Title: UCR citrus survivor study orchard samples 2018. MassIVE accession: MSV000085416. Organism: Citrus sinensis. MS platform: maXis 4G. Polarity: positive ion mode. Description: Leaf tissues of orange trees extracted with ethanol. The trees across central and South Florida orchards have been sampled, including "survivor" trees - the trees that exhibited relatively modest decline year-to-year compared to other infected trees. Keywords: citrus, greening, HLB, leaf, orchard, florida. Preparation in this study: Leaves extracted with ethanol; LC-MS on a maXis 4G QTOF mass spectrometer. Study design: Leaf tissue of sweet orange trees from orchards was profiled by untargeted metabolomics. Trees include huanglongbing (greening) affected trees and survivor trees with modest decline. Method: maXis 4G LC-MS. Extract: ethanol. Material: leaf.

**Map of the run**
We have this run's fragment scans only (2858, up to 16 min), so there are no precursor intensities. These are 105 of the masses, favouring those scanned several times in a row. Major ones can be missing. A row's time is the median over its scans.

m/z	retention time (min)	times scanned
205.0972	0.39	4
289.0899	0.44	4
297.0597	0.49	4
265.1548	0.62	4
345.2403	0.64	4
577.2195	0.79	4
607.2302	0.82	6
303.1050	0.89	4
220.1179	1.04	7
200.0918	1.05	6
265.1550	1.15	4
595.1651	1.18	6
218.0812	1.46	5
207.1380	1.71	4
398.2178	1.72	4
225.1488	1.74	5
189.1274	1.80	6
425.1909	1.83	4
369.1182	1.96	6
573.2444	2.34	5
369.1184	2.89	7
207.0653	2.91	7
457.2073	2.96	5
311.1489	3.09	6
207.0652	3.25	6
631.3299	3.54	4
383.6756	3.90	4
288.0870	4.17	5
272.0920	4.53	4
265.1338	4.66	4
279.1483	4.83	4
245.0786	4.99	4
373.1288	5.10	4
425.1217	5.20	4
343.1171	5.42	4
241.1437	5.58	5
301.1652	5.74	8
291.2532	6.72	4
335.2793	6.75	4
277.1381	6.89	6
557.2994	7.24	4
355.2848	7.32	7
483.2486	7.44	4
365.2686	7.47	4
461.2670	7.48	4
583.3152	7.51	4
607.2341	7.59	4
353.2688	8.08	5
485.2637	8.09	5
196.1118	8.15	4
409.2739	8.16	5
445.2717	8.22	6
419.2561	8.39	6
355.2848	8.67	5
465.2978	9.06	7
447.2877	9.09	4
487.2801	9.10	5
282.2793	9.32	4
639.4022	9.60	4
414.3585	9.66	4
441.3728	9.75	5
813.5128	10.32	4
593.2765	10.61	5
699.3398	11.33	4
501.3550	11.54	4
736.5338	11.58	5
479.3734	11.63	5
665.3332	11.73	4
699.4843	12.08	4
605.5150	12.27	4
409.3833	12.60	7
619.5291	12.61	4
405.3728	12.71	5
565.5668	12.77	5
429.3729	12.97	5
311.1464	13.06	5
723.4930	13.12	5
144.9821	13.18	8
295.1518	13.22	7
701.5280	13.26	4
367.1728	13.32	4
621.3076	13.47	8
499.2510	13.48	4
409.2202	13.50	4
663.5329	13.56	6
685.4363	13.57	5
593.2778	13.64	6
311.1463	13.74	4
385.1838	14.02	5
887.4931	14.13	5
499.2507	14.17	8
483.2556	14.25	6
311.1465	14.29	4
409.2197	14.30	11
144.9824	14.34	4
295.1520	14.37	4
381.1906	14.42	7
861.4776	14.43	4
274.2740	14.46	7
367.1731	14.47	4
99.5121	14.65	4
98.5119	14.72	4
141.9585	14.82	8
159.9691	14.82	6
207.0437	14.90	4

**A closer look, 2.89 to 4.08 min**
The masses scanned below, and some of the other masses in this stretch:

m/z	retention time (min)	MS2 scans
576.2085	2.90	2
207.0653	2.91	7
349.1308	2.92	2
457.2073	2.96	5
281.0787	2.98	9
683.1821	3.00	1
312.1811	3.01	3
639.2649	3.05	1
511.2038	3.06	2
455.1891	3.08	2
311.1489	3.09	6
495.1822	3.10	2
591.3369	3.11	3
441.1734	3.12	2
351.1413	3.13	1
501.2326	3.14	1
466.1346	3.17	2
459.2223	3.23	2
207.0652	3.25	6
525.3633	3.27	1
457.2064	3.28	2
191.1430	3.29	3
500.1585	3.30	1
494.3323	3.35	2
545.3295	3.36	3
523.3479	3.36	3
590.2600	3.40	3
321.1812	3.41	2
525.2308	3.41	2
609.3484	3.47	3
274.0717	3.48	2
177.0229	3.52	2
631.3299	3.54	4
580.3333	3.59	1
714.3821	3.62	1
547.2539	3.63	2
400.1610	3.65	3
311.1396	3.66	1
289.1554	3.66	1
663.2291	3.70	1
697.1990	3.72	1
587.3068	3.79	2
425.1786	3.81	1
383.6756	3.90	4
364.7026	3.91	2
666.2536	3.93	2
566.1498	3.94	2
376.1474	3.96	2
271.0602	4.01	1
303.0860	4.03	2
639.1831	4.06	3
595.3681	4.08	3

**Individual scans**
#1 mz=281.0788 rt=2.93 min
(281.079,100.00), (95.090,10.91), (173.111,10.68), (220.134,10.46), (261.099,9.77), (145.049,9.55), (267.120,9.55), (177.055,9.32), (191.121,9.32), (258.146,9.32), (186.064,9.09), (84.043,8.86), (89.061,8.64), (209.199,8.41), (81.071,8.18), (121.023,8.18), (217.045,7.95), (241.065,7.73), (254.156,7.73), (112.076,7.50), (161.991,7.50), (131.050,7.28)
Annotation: Ion formula probably C15H14NaO4+. A better scan would help confirm this.

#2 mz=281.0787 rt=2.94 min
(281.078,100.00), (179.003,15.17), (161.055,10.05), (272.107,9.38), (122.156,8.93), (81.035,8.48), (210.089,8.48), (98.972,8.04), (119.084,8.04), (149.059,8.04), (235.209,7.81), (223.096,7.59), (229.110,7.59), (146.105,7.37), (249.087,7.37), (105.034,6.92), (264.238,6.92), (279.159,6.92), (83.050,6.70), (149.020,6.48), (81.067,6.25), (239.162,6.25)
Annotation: Ion formula probably C15H14NaO4+. A better scan would help confirm this.

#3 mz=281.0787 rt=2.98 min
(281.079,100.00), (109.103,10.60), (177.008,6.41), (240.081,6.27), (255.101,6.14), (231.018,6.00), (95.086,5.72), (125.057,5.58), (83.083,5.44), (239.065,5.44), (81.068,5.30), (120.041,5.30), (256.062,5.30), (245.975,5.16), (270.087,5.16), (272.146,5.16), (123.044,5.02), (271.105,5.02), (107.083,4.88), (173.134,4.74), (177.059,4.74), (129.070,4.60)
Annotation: Ion formula probably C15H14NaO4+. A better scan would help confirm this.

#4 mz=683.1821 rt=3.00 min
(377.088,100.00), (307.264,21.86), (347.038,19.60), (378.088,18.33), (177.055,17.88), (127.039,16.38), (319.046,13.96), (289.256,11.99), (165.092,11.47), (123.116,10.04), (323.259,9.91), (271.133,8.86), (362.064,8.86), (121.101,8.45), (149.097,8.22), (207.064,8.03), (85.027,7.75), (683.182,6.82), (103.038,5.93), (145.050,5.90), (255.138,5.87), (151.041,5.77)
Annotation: Likely formula C30H34O18 ([M+H]+, ion C30H35O18+). Estimated probability 0.73. Likely class: Flavonoids.
Annotated peaks: 121.101: C9H13+; 123.116: C9H15+; 127.039: C6H7O3+; 145.050: C6H9O4+; 177.055: C10H9O3+; 255.138: C17H19O2+; 271.133: C17H19O3+; 377.088: C18H17O9+; 683.182: C30H35O18+ (precursor)

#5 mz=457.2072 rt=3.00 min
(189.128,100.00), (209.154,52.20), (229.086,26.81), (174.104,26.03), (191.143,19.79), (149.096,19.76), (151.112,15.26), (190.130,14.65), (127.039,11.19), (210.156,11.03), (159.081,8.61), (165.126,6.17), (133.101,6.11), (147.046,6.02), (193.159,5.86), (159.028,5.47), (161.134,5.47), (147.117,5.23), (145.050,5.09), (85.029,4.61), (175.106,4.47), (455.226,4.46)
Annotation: Likely formula C22H32O10 ([M+H]+, ion C22H33O10+). Estimated probability 0.95.
Structure candidates for C22H32O10 [M+H]+, most likely first: CC1=CC(=O)CC(C)(C)C1C=CC(C)OC1OC(COC(=O)CC(=O)O)C(O)C(O)C1O (in silico) (0.19); none of these (0.81)
Annotated peaks: 85.029: C4H5O2+; 127.039: C6H7O3+; 133.101: C10H13+; 145.050: C6H9O4+; 147.117: C11H15+; 149.096: C10H13O+; 151.112: C10H15O+; 159.028: C6H7O5+; 159.081: C11H11O+; 174.104: C12H14O+•; 191.143: C13H19O+; 193.159: C13H21O+; 209.154: C13H21O2+; 229.086: C14H13O3+

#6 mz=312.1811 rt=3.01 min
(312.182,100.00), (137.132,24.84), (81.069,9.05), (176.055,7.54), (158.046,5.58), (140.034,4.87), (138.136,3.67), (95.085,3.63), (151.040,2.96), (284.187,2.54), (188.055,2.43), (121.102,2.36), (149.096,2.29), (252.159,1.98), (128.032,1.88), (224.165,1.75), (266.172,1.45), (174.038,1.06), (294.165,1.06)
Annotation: Likely formula C16H25NO5 ([M+H]+, ion C16H26NO5+). Estimated probability 0.74.
Annotated peaks: 81.069: C6H9+; 95.085: C7H11+; 137.132: C10H17+ loss of C6H9NO5; 140.034: C6H6NO3+ loss of C10H20O2; 149.096: C10H13O+ loss of C6H13NO4; 151.040: C8H7O3+ loss of C8H19NO2; 176.055: C6H10NO5+ loss of C10H16; 188.055: C7H10NO5+ loss of C9H16; 224.165: C13H22NO2+ loss of C3H4O3; 252.159: C14H22NO3+ loss of C2H4O2; 312.182: C16H26NO5+ (precursor)

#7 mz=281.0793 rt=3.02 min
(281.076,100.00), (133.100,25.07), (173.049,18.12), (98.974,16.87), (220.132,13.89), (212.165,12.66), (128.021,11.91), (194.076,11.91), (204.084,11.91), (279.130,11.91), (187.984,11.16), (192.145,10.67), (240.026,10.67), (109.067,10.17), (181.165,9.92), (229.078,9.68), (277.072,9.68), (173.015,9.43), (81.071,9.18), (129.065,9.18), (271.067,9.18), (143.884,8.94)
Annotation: No formula scored well. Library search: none.

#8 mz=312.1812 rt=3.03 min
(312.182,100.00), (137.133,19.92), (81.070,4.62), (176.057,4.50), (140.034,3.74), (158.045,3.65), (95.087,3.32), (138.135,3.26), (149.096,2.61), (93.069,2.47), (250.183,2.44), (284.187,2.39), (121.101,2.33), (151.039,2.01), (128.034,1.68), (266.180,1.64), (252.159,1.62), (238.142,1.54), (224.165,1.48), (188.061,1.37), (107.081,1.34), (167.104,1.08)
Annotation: Likely formula C16H25NO5 ([M+H]+, ion C16H26NO5+). Estimated probability 0.79.
Annotated peaks: 81.070: C6H9+; 93.069: C7H9+; 121.101: C9H13+ loss of C7H13NO5; 128.034: C5H6NO3+ loss of C11H20O2; 137.133: C10H17+ loss of C6H9NO5; 140.034: C6H6NO3+ loss of C10H20O2; 149.096: C10H13O+ loss of C6H13NO4; 151.039: C8H7O3+ loss of C8H19NO2; 158.045: C6H8NO4+ loss of C10H18O; 252.159: C14H22NO3+ loss of C2H4O2; 312.182: C16H26NO5+ (precursor)

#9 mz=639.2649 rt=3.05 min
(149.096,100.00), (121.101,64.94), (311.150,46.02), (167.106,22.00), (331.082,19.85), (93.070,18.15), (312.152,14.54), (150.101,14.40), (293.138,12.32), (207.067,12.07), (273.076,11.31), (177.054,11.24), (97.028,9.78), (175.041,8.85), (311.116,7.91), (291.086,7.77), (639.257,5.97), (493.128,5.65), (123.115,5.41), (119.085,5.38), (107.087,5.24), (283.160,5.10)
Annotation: Ion formula probably C31H43O14+. Estimated probability 0.84.
Annotated peaks: 93.070: C7H9+; 97.028: C5H5O2+; 119.085: C9H11+; 121.101: C9H13+; 149.096: C10H13O+; 167.106: C10H15O2+; 177.054: C10H9O3+; 273.076: C15H13O5+; 291.086: C15H15O6+; 293.138: C16H21O5+; 331.082: C17H15O7+; 639.257: C31H43O14+ (precursor)

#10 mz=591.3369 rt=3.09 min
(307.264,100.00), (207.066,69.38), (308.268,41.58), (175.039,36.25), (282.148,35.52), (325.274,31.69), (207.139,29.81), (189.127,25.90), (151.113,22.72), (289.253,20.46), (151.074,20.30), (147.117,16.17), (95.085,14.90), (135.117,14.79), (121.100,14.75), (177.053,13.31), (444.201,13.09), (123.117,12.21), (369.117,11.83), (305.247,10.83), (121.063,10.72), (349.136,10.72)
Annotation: Low-mass fragments fit 147.117 C11H15+, 135.117 C10H15+, 123.117 C9H15+, 95.085 C7H11+. No formula scored well. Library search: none.

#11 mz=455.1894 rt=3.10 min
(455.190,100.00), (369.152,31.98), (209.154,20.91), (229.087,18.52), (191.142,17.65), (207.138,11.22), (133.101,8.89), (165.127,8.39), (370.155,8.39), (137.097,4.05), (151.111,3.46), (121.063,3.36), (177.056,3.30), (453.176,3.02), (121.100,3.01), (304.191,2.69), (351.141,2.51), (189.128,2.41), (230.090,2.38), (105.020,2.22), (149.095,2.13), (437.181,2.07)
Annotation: Likely formula C20H32O10 ([M+Na]+, ion C20H32NaO10+). Estimated probability 0.78.
Annotated peaks: 121.100: C9H13+; 133.101: C10H13+; 151.111: C10H15O+; 165.127: C11H17O+; 191.142: C13H19O+; 207.138: C13H19O2+; 229.087: C14H13O3+; 351.141: C16H24NaO7+ loss of C4H8O3; 369.152: C16H26NaO8+ loss of C4H6O2; 455.190: C20H32NaO10+ (precursor)

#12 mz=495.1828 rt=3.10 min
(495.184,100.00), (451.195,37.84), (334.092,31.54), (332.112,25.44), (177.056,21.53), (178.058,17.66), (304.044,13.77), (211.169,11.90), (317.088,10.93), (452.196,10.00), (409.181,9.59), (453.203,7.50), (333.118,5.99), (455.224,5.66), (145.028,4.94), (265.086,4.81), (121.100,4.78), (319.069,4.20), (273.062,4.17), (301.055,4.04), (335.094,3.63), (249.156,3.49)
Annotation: Ion formula probably C22H32NaO11+. A better scan would help confirm this.

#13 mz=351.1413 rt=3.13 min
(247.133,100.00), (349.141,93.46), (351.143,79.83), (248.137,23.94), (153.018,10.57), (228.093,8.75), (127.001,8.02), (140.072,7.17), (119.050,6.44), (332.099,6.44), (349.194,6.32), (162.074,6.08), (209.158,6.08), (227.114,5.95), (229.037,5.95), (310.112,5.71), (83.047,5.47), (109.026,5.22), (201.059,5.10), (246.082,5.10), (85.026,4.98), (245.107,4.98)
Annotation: Ion formula probably C16H24NaO7+.

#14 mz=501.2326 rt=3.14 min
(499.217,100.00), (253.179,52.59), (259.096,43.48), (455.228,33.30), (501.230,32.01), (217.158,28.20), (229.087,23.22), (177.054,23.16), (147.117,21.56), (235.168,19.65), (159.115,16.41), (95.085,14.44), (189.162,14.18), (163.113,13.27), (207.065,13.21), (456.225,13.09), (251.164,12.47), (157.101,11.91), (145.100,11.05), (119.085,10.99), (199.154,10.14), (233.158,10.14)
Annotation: Likely formula C24H36O11 ([M+H]+, ion C24H37O11+). Estimated probability 0.74.
Annotated peaks: 95.085: C7H11+; 119.085: C9H11+; 147.117: C11H15+; 157.101: C12H13+; 177.054: C10H9O3+; 207.065: C11H11O4+; 217.158: C15H21O+; 251.164: C15H23O3+; 253.179: C15H25O3+; 259.096: C15H15O4+; 455.228: C23H35O9+ loss of CH2O2; 501.230: C24H37O11+ (precursor)

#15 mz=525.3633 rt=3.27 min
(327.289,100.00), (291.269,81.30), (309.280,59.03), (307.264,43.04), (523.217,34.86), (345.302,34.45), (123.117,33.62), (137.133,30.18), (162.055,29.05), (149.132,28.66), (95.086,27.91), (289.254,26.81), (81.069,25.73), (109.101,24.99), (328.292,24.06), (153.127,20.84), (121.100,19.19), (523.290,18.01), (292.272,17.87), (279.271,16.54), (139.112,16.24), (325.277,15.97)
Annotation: Likely formula C26H52O10 ([M+H]+, ion C26H53O10+).

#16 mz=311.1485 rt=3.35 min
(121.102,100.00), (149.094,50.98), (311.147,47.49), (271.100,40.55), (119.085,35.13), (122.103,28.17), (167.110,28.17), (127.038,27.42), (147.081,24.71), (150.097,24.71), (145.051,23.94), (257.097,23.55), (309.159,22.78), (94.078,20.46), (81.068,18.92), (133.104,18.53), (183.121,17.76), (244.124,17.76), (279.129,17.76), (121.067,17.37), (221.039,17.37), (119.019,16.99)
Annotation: Ion formula probably C16H23O6+. Some main peaks are unassigned, so the spectrum may be mixed.

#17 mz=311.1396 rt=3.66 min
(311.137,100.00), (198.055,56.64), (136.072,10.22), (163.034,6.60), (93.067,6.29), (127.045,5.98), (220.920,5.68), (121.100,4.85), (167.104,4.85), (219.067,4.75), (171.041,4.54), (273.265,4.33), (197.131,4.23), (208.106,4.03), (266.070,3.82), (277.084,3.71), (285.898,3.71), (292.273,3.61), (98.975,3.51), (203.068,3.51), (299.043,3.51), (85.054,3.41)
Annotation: Low-mass fragments fit 121.100 C9H13+. No formula scored well. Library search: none.

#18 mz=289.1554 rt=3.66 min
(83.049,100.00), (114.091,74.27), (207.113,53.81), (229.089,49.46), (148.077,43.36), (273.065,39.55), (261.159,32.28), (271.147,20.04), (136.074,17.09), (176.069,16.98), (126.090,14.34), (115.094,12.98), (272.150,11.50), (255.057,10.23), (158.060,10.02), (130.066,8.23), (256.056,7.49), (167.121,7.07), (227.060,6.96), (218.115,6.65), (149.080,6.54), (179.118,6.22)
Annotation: Neutral losses: CO to 261.159. Low-mass fragments fit 114.091 C6H12NO+, 83.049 C5H7O+. Ranked ion formulas (unconfirmed): C16H21N2O3+, score 0.21. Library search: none.

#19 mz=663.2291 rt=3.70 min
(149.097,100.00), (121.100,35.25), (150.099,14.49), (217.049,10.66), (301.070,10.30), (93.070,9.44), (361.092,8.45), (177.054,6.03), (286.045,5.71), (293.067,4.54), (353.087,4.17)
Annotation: Ion formula probably C32H39O15+. Estimated probability 0.78.
Annotated peaks: 93.070: C7H9+; 121.100: C9H13+; 149.097: C10H13O+; 177.054: C10H9O3+; 217.049: C12H9O4+; 301.070: C16H13O6+; 353.087: C16H17O9+; 361.092: C18H17O8+

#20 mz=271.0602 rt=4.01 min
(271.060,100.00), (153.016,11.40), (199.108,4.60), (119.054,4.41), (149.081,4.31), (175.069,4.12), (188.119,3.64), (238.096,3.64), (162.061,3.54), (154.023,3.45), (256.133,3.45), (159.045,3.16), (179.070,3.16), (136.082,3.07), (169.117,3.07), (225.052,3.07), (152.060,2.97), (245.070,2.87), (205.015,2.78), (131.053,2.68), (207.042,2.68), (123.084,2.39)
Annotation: Ion formula probably C15H11O5+.

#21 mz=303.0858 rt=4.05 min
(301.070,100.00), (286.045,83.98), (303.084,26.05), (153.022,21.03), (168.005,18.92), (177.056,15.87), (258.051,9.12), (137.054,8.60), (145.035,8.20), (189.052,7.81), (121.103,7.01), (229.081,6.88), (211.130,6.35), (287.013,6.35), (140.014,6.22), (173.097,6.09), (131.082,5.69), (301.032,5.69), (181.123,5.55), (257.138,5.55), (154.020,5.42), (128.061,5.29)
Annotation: Ion formula probably C16H15O6+.

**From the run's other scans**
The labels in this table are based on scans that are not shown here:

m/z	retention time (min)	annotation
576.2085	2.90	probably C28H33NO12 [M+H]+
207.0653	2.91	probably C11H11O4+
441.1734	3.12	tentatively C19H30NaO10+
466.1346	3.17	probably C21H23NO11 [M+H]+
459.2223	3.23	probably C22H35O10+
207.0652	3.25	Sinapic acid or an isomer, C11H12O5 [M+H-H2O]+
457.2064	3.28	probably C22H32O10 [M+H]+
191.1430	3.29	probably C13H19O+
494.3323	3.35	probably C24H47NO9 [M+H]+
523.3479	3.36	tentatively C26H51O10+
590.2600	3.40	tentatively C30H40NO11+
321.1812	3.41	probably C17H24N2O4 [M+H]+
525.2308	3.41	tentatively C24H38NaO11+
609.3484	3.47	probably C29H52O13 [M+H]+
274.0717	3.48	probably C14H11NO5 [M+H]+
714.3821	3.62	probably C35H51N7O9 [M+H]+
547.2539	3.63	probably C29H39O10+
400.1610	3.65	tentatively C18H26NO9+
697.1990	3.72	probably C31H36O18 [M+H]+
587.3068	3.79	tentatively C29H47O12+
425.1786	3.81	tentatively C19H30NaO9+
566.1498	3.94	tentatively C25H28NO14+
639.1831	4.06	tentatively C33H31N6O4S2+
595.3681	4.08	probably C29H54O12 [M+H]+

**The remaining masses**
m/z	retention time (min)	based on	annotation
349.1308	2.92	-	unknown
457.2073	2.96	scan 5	probably C22H32O10 [M+H]+
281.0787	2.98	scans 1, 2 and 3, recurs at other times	tentatively C15H14NaO4+ (perhaps background, or a peak's tail)
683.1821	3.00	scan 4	probably C30H34O18 [M+H]+
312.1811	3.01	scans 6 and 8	probably C16H25NO5 [M+H]+
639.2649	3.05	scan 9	tentatively C31H43O14+
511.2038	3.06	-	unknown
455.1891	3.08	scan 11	probably C20H32O10 [M+Na]+
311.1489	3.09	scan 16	tentatively C16H23O6+ (the spectrum may be mixed)
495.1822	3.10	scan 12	tentatively C22H32NaO11+
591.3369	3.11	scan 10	unknown
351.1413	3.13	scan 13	tentatively C16H24NaO7+
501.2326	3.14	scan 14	probably C24H36O11 [M+H]+
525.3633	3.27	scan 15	probably C26H52O10 [M+H]+
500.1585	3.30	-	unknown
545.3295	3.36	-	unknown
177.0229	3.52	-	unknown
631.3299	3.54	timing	probably [M+Na]+ of the molecule that gives 609.3484 (C29H52O13)
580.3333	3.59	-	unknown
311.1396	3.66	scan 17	unknown
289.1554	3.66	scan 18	unknown
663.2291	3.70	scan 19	tentatively C32H39O15+
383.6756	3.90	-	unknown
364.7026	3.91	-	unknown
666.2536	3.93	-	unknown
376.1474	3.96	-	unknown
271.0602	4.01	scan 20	tentatively C15H11O5+
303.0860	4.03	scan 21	tentatively C16H15O6+

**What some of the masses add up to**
- At 3.47 min, 2 masses probably come from one molecule, C29H52O13: 609.3484 [M+H]+ and 631.3299 [M+Na]+.